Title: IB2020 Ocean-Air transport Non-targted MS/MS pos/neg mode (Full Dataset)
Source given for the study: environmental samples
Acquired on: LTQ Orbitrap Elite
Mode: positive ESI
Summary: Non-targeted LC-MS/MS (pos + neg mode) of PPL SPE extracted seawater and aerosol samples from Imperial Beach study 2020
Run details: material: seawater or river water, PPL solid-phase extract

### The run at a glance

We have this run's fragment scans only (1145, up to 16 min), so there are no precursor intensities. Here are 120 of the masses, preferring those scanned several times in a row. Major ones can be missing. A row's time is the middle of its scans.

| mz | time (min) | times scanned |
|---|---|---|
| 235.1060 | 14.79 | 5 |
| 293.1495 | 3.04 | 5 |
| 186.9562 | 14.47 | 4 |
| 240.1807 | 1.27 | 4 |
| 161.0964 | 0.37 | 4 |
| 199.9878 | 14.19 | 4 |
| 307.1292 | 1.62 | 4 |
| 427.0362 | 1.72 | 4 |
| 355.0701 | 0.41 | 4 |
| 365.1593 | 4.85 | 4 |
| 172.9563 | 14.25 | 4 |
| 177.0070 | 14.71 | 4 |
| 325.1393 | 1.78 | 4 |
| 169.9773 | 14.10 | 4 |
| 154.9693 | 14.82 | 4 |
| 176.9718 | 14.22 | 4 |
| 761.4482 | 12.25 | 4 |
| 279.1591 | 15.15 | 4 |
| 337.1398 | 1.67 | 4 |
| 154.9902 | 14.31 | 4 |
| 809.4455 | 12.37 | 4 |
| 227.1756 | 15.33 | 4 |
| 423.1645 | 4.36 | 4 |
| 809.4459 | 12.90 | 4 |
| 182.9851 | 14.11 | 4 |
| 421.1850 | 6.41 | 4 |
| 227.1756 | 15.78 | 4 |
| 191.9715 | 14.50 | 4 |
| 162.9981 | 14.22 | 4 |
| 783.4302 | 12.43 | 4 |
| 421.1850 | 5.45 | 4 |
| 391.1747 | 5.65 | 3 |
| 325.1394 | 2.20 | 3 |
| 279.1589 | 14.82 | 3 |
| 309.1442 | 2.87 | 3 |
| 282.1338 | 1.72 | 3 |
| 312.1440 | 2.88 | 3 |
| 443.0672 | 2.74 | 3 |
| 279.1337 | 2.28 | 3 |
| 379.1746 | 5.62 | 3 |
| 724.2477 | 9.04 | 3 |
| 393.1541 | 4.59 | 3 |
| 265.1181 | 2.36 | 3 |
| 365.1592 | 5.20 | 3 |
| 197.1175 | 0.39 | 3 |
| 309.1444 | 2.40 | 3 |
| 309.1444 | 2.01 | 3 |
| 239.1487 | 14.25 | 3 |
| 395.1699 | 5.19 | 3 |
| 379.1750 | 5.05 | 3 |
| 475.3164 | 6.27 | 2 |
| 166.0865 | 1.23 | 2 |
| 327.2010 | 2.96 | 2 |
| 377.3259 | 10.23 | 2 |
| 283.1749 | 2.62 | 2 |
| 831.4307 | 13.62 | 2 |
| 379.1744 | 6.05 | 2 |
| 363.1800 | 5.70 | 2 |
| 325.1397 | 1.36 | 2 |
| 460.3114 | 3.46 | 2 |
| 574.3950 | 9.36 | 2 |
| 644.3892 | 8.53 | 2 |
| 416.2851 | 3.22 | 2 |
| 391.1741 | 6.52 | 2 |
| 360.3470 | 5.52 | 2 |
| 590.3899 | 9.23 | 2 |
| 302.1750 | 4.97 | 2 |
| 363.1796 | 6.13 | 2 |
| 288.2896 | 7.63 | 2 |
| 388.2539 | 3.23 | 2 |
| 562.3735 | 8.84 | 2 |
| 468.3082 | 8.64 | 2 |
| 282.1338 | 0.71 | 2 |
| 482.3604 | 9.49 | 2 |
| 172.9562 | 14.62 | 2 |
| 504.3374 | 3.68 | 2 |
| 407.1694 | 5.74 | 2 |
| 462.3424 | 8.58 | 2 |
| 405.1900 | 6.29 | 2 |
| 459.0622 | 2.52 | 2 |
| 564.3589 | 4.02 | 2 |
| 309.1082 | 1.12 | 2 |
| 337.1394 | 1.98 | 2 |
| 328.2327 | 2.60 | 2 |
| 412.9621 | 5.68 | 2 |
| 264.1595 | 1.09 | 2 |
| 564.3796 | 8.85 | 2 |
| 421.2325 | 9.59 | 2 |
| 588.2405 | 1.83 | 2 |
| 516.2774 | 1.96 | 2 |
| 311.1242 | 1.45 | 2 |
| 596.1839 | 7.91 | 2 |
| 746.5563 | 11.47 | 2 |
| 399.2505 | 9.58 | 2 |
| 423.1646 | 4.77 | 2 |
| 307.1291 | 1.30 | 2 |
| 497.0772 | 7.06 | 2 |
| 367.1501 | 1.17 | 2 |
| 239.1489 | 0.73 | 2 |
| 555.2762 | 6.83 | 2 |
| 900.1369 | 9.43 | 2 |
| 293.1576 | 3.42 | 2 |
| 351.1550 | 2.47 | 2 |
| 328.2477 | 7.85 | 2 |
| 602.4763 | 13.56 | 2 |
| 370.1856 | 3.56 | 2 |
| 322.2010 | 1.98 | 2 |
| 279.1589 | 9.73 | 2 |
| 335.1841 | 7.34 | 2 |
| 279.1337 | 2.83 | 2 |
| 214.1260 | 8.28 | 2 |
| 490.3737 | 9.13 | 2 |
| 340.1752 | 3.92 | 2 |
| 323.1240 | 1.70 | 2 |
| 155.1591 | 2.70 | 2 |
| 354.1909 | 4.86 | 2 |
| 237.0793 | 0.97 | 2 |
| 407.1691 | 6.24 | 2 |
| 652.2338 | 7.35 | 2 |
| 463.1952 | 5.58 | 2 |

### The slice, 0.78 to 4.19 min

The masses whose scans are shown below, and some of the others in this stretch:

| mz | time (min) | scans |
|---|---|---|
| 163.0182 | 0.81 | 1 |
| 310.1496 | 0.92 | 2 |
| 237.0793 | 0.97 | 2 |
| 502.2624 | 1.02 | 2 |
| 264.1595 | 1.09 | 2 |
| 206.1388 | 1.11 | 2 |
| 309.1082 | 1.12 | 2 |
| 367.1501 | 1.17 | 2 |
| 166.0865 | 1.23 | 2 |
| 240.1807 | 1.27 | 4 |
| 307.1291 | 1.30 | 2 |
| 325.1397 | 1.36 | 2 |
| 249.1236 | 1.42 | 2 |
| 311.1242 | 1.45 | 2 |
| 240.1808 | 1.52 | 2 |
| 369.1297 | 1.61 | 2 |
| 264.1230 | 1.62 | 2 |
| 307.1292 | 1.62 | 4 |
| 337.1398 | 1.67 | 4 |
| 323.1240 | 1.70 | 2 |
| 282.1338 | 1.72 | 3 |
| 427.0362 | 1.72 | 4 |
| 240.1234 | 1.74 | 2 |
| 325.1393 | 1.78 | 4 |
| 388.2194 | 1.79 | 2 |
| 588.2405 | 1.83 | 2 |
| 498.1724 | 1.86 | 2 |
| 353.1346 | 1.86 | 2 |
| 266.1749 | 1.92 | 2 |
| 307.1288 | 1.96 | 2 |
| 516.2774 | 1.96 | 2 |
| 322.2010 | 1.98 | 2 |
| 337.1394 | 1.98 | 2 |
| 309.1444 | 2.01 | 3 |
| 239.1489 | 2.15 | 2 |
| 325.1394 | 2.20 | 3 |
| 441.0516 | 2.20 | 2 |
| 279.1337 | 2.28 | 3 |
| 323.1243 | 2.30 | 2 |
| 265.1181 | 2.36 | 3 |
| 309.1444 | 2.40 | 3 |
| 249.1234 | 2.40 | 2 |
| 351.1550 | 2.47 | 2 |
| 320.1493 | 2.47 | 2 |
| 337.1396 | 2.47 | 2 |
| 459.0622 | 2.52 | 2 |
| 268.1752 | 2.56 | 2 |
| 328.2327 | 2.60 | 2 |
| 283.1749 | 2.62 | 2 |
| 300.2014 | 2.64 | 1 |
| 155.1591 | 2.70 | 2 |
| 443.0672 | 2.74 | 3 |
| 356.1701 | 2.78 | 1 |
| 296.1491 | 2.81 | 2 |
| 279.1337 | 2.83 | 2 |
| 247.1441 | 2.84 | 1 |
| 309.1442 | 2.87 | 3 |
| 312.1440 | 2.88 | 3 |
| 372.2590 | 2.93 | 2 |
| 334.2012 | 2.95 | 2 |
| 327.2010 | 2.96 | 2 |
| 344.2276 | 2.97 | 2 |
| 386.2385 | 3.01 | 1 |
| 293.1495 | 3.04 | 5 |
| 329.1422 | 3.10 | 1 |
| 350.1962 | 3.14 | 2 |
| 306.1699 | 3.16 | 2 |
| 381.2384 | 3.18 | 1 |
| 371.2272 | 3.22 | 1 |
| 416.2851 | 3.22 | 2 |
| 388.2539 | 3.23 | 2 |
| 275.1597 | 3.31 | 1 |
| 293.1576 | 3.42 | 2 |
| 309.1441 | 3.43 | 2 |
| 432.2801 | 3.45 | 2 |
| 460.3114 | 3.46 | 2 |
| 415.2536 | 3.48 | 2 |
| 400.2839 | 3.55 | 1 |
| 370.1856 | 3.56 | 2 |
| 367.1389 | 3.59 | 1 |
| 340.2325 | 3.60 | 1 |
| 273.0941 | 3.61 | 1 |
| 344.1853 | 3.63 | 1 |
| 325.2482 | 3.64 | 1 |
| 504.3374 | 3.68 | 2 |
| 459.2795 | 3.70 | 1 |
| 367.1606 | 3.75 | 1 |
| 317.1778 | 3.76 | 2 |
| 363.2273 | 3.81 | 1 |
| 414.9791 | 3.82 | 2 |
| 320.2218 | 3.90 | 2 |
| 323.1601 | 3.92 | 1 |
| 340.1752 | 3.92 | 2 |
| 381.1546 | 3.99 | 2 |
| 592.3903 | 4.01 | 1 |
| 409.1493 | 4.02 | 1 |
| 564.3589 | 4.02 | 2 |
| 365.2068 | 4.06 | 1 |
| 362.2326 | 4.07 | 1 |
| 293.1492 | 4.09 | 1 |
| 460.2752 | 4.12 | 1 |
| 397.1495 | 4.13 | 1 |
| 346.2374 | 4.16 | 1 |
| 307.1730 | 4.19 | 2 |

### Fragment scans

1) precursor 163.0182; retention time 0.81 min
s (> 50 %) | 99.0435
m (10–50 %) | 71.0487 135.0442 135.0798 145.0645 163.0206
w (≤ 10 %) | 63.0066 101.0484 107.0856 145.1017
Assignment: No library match. No formula scored well. Low-mass fragments fit 71.0487 C4H7O+.

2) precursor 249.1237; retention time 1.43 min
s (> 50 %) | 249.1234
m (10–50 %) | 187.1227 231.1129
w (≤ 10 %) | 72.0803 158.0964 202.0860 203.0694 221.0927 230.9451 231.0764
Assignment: Likely formula C13H16N2O3 ([M+H]+, ion C13H17N2O3+). (p = 0.71).
Fragment ions: 249.1234 precursor | 231.1129 C13H15N2O2+ (loss of H2O) | 203.0694 C12H11O3+ (loss of CH6N2) | 202.0860 C12H12NO2+ (loss of CH5NO) | 187.1227 C12H15N2+ (loss of CH2O3) | 158.0964 C11H12N+ (loss of C2H5NO3) | 72.0803 C4H10N+ (loss of C9H7NO3)

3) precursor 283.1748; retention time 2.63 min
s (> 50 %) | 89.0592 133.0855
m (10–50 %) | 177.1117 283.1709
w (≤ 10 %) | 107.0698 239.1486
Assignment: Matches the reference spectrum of Hexaethylene glycol. Formula C12H26O7, ion [M+H]+, structure OCCOCCOCCOCCOCCOCCO. Belongs to Organic oxygen compounds > Organooxygen compounds.
Fragment ions: 283.1709 precursor | 239.1486 C10H23O6+ (loss of C2H4O) | 177.1117 C8H17O4+ (piece *CCOCCOCCOCCO) | 133.0855 C6H13O3+ (piece *CCOCCOCCO) | 89.0592 C4H9O2+ (piece *CCOCCO)

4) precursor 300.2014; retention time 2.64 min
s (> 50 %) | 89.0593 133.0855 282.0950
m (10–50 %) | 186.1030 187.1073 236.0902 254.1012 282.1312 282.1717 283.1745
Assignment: Comes out with scan 3, and together they fit one molecule, C12H26O7, as [M+H]+ there and [M+NH4]+ here. That would make the ion C12H30NO7+.

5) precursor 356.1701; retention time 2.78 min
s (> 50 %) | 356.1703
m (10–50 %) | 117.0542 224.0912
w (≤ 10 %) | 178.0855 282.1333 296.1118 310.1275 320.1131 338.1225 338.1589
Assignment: Likely formula C17H25NO7 ([M+H]+, ion C17H26NO7+). (p = 0.76).
Fragment ions: 356.1703 precursor | 338.1589 C17H24NO6+ (loss of H2O) | 310.1275 C15H20NO6+ (loss of C2H6O) | 296.1118 C14H18NO6+ (loss of C3H8O) | 282.1333 C14H20NO5+ (loss of C3H6O2) | 224.0912 C11H14NO4+ (loss of C6H12O3) | 178.0855 C10H12NO2+ (loss of C7H14O5) | 117.0542 C5H9O3+

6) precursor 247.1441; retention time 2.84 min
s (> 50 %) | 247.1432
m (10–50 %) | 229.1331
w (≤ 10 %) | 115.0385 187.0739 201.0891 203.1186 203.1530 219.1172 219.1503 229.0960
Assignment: Composition C14H19N2O2+; not identified further. This scan alone may not settle the call. (p = 0.97).
Fragment ions: 247.1432 precursor | 229.1331 C14H17N2O+ (loss of H2O) | 203.1530 C13H19N2+ (loss of CO2) | 187.0739 C12H11O2+ (loss of C2H8N2)

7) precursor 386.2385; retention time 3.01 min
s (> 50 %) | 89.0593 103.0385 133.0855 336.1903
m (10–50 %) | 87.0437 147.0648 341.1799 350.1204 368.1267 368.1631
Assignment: Likely formula C16H32O9 ([M+NH4]+, ion C16H36NO9+). (p = 0.93).
Fragment ions: 341.1799 C14H29O9+ (loss of C2H7N) | 147.0648 C6H11O4+ | 133.0855 C6H13O3+ | 103.0385 C4H7O3+ | 89.0593 C4H9O2+ | 87.0437 C4H7O2+

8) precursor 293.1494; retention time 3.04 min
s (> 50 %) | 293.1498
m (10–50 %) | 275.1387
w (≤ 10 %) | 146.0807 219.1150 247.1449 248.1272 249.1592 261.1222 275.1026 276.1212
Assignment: Composition C15H21N2O4+; not identified further. (p = 0.98).
Fragment ions: 293.1498 precursor | 276.1212 C15H18NO4+ (loss of NH3) | 275.1387 C15H19N2O3+ (loss of H2O) | 261.1222 C14H17N2O3+ (loss of CH4O) | 249.1592 C14H21N2O2+ (loss of CO2) | 248.1272 C14H18NO3+ (loss of CH3NO) | 146.0807 C6H12NO3+ (loss of C9H9NO)

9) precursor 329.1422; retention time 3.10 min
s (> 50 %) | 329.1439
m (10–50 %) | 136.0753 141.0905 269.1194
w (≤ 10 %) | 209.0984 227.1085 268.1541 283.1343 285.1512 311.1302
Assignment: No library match. No formula scored well. Neutral losses: H2O to 311.1302, CO2 to 285.1512, C2H4O2 to 269.1194. Low-mass fragments fit 141.0905 C8H13O2+, 136.0753 C8H10NO+. Often a marker: 136.0753 (tyrosine immonium); isomers are possible.

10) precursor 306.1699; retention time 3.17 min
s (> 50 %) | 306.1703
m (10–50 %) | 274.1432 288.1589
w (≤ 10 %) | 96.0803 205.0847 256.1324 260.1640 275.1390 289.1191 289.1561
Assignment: Likely formula C17H23NO4 ([M+H]+, ion C17H24NO4+). (p = 0.91).
Possible structures for C17H23NO4 [M+H]+ (probability): COC1CC=C2CCN3CCCC4(O)COC(=O)C=C4C23C1 0.21 | COC1CC=C2CCN3CCCC4(CO)OC(=O)C=C4C23C1 0.06 | CCC1=CC2CC3(OC(=O)C=C13)C1CCC(C(OC)OC)N21 0.04 | COC(=O)CCC1CC2=CC(=O)OC23CC1N1CCCCC13 (in silico) 0.03 | none of these 0.66
Fragment ions: 306.1703 precursor | 288.1589 C17H22NO3+ (loss of H2O) | 274.1432 C16H20NO3+ (loss of CH4O) | 260.1640 C16H22NO2+ (loss of CH2O2) | 256.1324 C16H18NO2+ | 205.0847 C12H13O3+ (loss of C5H11NO) | 96.0803 C6H10N+

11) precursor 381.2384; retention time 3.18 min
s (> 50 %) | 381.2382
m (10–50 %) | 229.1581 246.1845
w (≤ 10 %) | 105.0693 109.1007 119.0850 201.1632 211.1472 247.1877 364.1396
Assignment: Best formula C20H32N2O5 as [M+H]+; not identified further.
Fragment ions: 381.2382 precursor | 246.1845 C16H24NO+ (loss of C4H9NO4) | 229.1581 C16H21O+ (loss of C4H12N2O4) | 201.1632 C15H21+ (loss of C5H12N2O5) | 119.0850 C9H11+ | 109.1007 C8H13+ | 105.0693 C8H9+

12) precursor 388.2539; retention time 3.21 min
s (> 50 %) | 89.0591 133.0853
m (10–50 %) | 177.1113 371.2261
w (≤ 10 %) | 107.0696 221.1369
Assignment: Likely Octaethylene glycol, OCCOCCOCCOCCOCCOCCOCCOCCO (C16H34O9, [M+NH4]+). (p = 0.89). Likely class: Organooxygen compounds.
Possible structures for C16H34O9 [M+NH4]+ (probability): Octaethylene glycol, OCCOCCOCCOCCOCCOCCOCCOCCO 0.89 | none of these 0.11
Fragment ions: 371.2261 C16H35O9+ (loss of NH3) | 177.1113 C8H17O4+ (piece *CCOCCOCCOCCO) | 133.0853 C6H13O3+ (piece *CCOCCOCCO) | 107.0696 C4H11O3+ (piece *OCCOCCO) | 89.0591 C4H9O2+ (piece *CCOCCO)

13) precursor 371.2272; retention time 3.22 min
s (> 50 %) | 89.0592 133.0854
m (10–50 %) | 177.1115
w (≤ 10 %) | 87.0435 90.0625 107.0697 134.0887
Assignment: Comes out with scan 12, and the two masses fit one molecule, C16H34O9, as [M+NH4]+ there and [M+H]+ here. That would make the ion C16H35O9+.
Fragment ions: 177.1115 C8H17O4+ (loss of C8H18O5) | 133.0854 C6H13O3+ | 107.0697 C4H11O3+ | 89.0592 C4H9O2+ | 87.0435 C4H7O2+

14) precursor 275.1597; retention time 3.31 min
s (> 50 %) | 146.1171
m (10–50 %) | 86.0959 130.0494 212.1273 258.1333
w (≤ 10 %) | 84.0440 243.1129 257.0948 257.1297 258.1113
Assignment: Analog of gamma-Glutamylleucine (CC(C)CC(NC(=O)CCC(N)C(=O)O)C(=O)O); mass difference +14.0157, +CH2. Likely C12H22N2O5, observed as [M+H]+. Most simply one more CH2 (methylated form or homolog), position undetermined. The link is tentative.
Fragment ions: 258.1333 C12H20NO5+ (loss of NH3) | 212.1273 C11H18NO3+ (loss of CH5NO2) | 146.1171 C7H16NO2+ (loss of C5H7NO3) | 130.0494 C5H8NO3+ (loss of C7H15NO2) | 86.0959 C5H12N+ (loss of C7H11NO5) | 84.0440 C4H6NO+ (loss of C8H17NO4)

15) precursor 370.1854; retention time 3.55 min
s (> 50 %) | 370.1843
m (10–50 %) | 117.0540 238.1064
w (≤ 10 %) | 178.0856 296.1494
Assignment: Best ion formula, uncertain: C18H28NO7+. (p = 0.53).
Fragment ions: 370.1843 precursor | 238.1064 C12H16NO4+ (loss of C6H12O3) | 178.0856 C10H12NO2+ (loss of C8H16O5) | 117.0540 C5H9O3+

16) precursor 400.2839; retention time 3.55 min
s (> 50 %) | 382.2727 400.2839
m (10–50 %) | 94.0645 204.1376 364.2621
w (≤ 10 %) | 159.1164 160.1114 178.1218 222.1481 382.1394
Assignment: Likely formula C25H37NO3 ([M+H]+, ion C25H38NO3+). (p = 0.82).
Fragment ions: 400.2839 precursor | 382.2727 C25H36NO2+ (loss of H2O) | 364.2621 C25H34NO+ (loss of 2 H2O) | 222.1481 C13H20NO2+ (loss of C12H18O) | 204.1376 C13H18NO+ (loss of C12H20O2) | 178.1218 C11H16NO+ | 160.1114 C11H14N+ | 159.1164 C12H15+ | 94.0645 C6H8N+

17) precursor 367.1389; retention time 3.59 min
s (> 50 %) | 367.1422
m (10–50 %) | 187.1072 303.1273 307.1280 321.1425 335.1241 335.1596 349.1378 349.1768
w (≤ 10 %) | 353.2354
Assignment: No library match. No formula scored well.

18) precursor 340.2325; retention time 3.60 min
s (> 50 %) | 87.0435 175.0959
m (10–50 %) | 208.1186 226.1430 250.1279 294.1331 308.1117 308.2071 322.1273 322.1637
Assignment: Best ion formula, uncertain: C15H34NO7+. This scan alone may not settle the call.

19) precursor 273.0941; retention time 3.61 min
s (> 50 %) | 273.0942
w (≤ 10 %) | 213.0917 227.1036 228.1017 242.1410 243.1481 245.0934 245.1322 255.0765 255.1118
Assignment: Best ion formula, uncertain: C10H18NaO7+. Another ion of the same compound would help confirm this.

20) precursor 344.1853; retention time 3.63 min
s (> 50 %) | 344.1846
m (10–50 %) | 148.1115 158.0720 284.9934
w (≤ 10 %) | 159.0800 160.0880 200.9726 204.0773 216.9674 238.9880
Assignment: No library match. No formula scored well. Low-mass fragments fit 148.1115 C10H14N+.

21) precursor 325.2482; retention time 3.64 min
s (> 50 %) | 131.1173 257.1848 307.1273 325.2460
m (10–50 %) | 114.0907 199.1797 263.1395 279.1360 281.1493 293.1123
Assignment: Likely formula C18H32N2O3 ([M+H]+, ion C18H33N2O3+). This scan alone may not settle the call. (p = 0.79).
Fragment ions: 325.2460 precursor | 257.1848 C13H25N2O3+ (loss of C5H8) | 199.1797 C11H23N2O+ (loss of C7H10O2) | 131.1173 C6H15N2O+ (loss of C12H18O2) | 114.0907 C6H12NO+

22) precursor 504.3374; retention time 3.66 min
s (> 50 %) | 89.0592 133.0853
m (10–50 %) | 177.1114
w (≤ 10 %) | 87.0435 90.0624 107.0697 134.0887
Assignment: Tentatively CCOCCOCCOCCOCCOCCOCCOCCOCCOCCOCCO (C22H46O11, [M+NH4]+). (p = 0.63). Likely class: Organooxygen compounds.
Possible structures for C22H46O11 [M+NH4]+ (probability): CCOCCOCCOCCOCCOCCOCCOCCOCCOCCOCCO 0.63 | OCCOCCOCCOCCOCCCCOCCOCCOCCOCCOCCO 0.03 | none of these 0.34
Fragment ions: 177.1114 C8H17O4+ | 133.0853 C6H13O3+ | 107.0697 C4H11O3+ | 89.0592 C4H9O2+ | 87.0435 C4H7O2+

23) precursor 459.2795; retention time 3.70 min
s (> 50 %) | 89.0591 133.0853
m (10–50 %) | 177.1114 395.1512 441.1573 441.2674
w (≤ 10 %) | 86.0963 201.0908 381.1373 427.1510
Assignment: Likely decaethylene glycol, OCCOCCOCCOCCOCCOCCOCCOCCOCCOCCO (C20H42O11, [M+H]+). (p = 0.82). Likely class: Organooxygen compounds.
Possible structures for C20H42O11 [M+H]+ (probability): decaethylene glycol, OCCOCCOCCOCCOCCOCCOCCOCCOCCOCCO 0.82 | none of these 0.18
Fragment ions: 441.2674 C20H41O10+ (loss of H2O) | 201.0908 C13H13O2+ | 177.1114 C8H17O4+ (piece *CCOCCOCCOCCO) | 133.0853 C6H13O3+ (piece *CCOCCOCCO) | 89.0591 C4H9O2+ (piece *CCOCCO)

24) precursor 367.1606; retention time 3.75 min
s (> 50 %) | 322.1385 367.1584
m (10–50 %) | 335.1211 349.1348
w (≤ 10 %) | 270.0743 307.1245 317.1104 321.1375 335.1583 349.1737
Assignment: Best ion formula, uncertain: C16H23N4O6+. This scan alone may not settle the call. (p = 0.74).
Fragment ions: 367.1584 precursor | 322.1385 C15H20N3O5+ (loss of CH3NO) | 270.0743 C15H12NO4+

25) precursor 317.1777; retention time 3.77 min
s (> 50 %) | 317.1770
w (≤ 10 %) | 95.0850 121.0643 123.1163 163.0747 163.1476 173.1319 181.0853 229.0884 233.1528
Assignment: Best ion formula, uncertain: C16H29O4S+. Another ion of the same compound would help confirm this. (p = 0.61).
Fragment ions: 317.1770 precursor | 233.1528 C15H21O2+ | 229.0884 C11H17O3S+ (loss of C5H12O) | 181.0853 C10H13O3+ | 173.1319 C13H17+ | 163.1476 C12H19+ (loss of C4H10O4S) | 163.0747 C10H11O2+ | 123.1163 C9H15+ (loss of C7H14O4S) | 121.0643 C8H9O+ | 95.0850 C7H11+

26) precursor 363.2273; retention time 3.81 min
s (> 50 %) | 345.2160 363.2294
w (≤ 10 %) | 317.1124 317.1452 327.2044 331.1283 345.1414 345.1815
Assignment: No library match. Formula candidates: C20H31N2O4+ 0.95. The first would be C20H30N2O4 as [M+H]+. If C20H31N2O4+: fragments: 345.2160 C20H29N2O3+, 327.2044 C20H27N2O2+. Neutral losses: H2O to 345.2160.

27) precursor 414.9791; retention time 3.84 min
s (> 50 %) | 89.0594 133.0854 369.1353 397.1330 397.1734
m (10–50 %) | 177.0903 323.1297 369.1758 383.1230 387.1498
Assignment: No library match. No formula scored well. Low-mass fragments fit 133.0854 C6H13O3+, 89.0594 C4H9O2+. Often a marker: 133.0854 (polyethylene glycol unit), 89.0594 (polyethylene glycol unit); isomers are possible.

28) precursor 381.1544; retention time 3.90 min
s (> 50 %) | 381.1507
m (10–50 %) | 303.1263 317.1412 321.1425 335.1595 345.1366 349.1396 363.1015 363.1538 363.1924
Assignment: Likely formula C19H24O8 ([M+H]+, ion C19H25O8+).

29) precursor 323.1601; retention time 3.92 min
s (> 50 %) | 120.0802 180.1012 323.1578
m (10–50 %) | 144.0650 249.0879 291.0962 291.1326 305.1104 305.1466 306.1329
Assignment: Likely formula C16H22N2O5 ([M+H]+, ion C16H23N2O5+). (p = 0.98). Likely class: Carboxylic acids and derivatives.
Fragment ions: 323.1578 precursor | 306.1329 C16H20NO5+ (loss of NH3) | 291.1326 C15H19N2O4+ (loss of CH4O) | 180.1012 C10H14NO2+ (loss of C6H9NO3) | 144.0650 C6H10NO3+ (loss of C10H13NO2) | 120.0802 C8H10N+

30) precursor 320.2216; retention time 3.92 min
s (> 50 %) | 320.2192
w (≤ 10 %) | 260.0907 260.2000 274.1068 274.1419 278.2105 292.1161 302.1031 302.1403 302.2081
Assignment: Likely formula C19H29NO3 ([M+H]+, ion C19H30NO3+).

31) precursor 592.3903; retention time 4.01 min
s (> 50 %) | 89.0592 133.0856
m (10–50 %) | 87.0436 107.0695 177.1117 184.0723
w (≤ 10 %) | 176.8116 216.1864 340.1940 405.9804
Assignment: Likely formula C26H54O13 ([M+NH4]+, ion C26H58NO13+). (p = 0.78).
Possible structures for C26H54O13 [M+NH4]+ (probability): CCOCCOCCOCCOCCOCCOCCOCCOCCOCCOCCOCCOCCO 0.16 | OCCOCCOCCOCCOCCOCCCCOCCOCCOCCOCCOCCOCCO 0.09 | none of these 0.75
Fragment ions: 177.1117 C8H17O4+ | 133.0856 C6H13O3+ | 107.0695 C4H11O3+ | 89.0592 C4H9O2+ | 87.0436 C4H7O2+

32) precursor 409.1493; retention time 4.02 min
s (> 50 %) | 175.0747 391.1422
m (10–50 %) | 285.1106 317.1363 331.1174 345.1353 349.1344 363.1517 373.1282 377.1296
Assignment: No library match. No formula scored well. Neutral losses: 2 H2O to 373.1282.

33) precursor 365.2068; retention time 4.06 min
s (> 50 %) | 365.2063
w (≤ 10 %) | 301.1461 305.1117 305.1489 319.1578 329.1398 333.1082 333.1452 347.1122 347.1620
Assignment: Best ion formula, uncertain: C19H29N2O5+. Another ion of the same compound would help confirm this.

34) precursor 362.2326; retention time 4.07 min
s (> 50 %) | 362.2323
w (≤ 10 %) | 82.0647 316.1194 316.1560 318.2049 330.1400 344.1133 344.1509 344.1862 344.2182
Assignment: Composition C21H32NO4+; not identified further. This scan alone may not settle the call.

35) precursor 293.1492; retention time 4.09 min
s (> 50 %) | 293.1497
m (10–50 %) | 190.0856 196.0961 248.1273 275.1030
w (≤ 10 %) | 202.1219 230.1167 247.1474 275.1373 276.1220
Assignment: Best ion formula, uncertain: C15H21N2O4+. The call may need more than this one scan. (p = 0.65).
Fragment ions: 293.1497 precursor | 276.1220 C15H18NO4+ (loss of NH3) | 275.1373 C15H19N2O3+ (loss of H2O) | 248.1273 C14H18NO3+ (loss of CH3NO) | 230.1167 C14H16NO2+ (loss of CH5NO2) | 202.1219 C13H16NO+ (loss of C2H5NO3) | 196.0961 C10H14NO3+ (loss of C5H7NO) | 190.0856 C11H12NO2+ (loss of C4H9NO2)

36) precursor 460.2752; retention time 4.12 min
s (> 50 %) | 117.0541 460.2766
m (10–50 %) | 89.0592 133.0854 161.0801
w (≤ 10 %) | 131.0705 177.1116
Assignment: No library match. Formula candidates: C19H42NO11+ 0.51. If C19H42NO11+: fragments: 177.1116 C8H17O4+, 161.0801 C7H13O4+, 133.0854 C6H13O3+, 131.0705 C6H11O3+, 117.0541 C5H9O3+, 89.0592 C4H9O2+.

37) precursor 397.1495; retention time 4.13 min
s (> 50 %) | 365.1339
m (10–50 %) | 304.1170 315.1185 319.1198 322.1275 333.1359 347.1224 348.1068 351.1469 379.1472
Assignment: Best ion formula, uncertain: C19H25O9+. This scan alone may not settle the call.

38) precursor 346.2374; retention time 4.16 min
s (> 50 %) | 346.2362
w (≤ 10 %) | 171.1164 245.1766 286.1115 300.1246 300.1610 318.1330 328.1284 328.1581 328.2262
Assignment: Composition C21H32NO3+; not identified further.

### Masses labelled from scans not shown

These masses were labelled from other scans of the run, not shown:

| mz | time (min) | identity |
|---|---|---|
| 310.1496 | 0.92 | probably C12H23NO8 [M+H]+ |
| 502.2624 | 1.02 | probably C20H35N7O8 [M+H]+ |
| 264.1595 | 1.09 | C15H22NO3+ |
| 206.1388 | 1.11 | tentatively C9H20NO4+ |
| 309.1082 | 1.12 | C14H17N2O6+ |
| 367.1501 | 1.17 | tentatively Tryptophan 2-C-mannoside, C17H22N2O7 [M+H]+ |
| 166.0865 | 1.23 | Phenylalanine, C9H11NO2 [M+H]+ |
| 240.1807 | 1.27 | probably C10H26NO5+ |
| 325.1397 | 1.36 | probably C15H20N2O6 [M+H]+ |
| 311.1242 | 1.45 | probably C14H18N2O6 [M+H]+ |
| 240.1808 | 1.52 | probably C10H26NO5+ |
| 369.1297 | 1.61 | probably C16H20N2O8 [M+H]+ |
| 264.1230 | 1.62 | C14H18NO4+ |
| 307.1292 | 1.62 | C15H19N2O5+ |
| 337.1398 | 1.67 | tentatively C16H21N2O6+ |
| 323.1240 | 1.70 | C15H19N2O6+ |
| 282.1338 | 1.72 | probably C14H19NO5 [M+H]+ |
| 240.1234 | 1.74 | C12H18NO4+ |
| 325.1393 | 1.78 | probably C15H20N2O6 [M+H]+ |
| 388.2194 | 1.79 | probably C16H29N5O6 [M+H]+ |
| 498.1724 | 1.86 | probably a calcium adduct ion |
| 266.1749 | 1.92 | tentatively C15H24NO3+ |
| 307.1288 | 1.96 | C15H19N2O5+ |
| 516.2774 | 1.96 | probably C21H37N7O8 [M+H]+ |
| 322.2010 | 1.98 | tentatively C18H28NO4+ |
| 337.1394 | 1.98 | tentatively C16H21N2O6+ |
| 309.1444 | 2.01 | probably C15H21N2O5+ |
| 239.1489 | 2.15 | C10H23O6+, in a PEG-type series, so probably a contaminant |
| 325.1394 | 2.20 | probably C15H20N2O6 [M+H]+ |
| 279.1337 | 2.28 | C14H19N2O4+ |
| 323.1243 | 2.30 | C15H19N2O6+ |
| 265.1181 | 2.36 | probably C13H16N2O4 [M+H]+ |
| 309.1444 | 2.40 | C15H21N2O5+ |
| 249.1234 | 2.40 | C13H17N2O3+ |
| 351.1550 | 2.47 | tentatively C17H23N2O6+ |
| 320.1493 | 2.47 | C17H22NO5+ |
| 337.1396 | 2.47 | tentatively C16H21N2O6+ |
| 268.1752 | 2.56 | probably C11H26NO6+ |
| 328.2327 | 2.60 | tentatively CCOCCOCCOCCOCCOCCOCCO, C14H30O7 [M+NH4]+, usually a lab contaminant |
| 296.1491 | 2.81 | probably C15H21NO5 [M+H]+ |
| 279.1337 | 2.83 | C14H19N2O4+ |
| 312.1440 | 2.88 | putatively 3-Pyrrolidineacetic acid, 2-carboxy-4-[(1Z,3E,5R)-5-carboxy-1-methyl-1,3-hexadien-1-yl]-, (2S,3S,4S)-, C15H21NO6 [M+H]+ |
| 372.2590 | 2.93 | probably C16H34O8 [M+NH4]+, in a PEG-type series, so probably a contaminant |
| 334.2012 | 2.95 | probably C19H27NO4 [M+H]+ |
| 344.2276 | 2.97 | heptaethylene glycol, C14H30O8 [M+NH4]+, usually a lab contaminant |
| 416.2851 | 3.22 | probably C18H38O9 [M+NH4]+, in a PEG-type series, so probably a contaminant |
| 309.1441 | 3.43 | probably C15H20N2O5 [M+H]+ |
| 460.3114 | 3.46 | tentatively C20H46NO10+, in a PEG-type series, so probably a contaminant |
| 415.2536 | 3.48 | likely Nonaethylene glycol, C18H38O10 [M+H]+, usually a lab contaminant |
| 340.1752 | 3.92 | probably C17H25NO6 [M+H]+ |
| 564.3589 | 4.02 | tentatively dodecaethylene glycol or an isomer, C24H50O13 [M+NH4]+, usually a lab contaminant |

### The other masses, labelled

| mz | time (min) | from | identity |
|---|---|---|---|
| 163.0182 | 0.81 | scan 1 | unknown |
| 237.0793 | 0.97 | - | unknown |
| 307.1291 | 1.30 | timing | probably [M+H-H2O]+ of the molecule that gives 325.1397 (C15H20N2O6) |
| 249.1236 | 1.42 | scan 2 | probably C13H16N2O3 [M+H]+ |
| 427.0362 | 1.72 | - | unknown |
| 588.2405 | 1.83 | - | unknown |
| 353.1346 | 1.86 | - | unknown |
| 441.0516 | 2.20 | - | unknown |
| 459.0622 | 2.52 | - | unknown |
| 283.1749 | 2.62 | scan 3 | putatively Hexaethylene glycol, C12H26O7 [M+H]+, usually a lab contaminant |
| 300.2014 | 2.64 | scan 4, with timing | probably [M+NH4]+ of the molecule that gives 283.1749 (putatively Hexaethylene glycol), usually a lab contaminant |
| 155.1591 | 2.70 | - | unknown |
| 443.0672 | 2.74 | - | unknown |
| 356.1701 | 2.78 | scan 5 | probably C17H25NO7 [M+H]+ |
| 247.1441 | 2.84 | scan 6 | probably C14H19N2O2+ |
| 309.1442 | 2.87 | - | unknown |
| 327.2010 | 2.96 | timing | probably [M+H]+ of the molecule that gives 344.2276 (heptaethylene glycol), usually a lab contaminant |
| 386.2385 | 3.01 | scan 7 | probably C16H32O9 [M+NH4]+, in a PEG-type series, so probably a contaminant |
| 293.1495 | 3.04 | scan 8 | C15H21N2O4+ |
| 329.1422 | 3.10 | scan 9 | unknown |
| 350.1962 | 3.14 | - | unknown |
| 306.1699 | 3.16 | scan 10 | probably C17H23NO4 [M+H]+ |
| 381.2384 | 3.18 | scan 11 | probably C20H32N2O5 [M+H]+ |
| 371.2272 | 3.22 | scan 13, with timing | probably [M+H]+ of the molecule that gives 388.2539 (likely Octaethylene glycol), usually a lab contaminant |
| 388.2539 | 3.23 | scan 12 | likely Octaethylene glycol, C16H34O9 [M+NH4]+, usually a lab contaminant |
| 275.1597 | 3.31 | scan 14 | probably C12H22N2O5 [M+H]+ |
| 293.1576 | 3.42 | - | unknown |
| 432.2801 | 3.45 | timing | probably [M+NH4]+ of the molecule that gives 415.2536 (likely Nonaethylene glycol), usually a lab contaminant |
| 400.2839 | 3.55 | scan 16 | probably C25H37NO3 [M+H]+ |
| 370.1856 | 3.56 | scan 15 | tentatively C18H28NO7+ |
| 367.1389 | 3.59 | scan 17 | unknown |
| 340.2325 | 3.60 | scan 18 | tentatively C15H34NO7+ |
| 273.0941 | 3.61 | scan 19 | tentatively C10H18NaO7+ |
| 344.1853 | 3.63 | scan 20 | unknown |
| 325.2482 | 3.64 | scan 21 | probably C18H32N2O3 [M+H]+ |
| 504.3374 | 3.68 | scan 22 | tentatively CCOCCOCCOCCOCCOCCOCCOCCOCCOCCOCCO, C22H46O11 [M+NH4]+, usually a lab contaminant |
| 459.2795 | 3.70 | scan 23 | likely decaethylene glycol, C20H42O11 [M+H]+, usually a lab contaminant |
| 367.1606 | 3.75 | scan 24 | tentatively C16H23N4O6+ |
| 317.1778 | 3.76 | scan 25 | tentatively C16H29O4S+ |
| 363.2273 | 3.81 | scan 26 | unknown |
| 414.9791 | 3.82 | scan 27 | unknown |
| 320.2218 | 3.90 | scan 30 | probably C19H29NO3 [M+H]+ |
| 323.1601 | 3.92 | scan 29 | probably C16H22N2O5 [M+H]+ |
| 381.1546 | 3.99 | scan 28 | probably C19H24O8 [M+H]+ |
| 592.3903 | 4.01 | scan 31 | probably C26H54O13 [M+NH4]+, in a PEG-type series, so probably a contaminant |
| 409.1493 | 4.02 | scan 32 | unknown |
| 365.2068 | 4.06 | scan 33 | tentatively C19H29N2O5+ |
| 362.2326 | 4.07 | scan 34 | probably C21H32NO4+ |
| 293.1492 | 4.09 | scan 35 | tentatively C15H21N2O4+ |
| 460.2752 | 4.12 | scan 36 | unknown |
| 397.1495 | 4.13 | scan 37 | tentatively C19H25O9+ |
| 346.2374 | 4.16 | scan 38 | probably C21H32NO3+ |
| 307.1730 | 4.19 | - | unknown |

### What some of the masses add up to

- At 1.36 min, 2 masses probably come from one molecule, C15H20N2O6: 325.1397 [M+H]+ and 307.1291 [M+H-H2O]+.
- At 2.62 min, 2 masses probably come from one molecule, putatively Hexaethylene glycol (C12H26O7), usually a lab contaminant: 283.1749 [M+H]+ and 300.2014 [M+NH4]+.
- At 2.97 min, 2 masses probably come from one molecule, heptaethylene glycol (C14H30O8), usually a lab contaminant: 344.2276 [M+NH4]+ and 327.2010 [M+H]+.
- At 3.23 min, 2 masses probably come from one molecule, likely Octaethylene glycol (C16H34O9), usually a lab contaminant: 388.2539 [M+NH4]+ and 371.2272 [M+H]+.
- At 3.48 min, 2 masses probably come from one molecule, likely Nonaethylene glycol (C18H38O10), usually a lab contaminant: 415.2536 [M+H]+ and 432.2801 [M+NH4]+.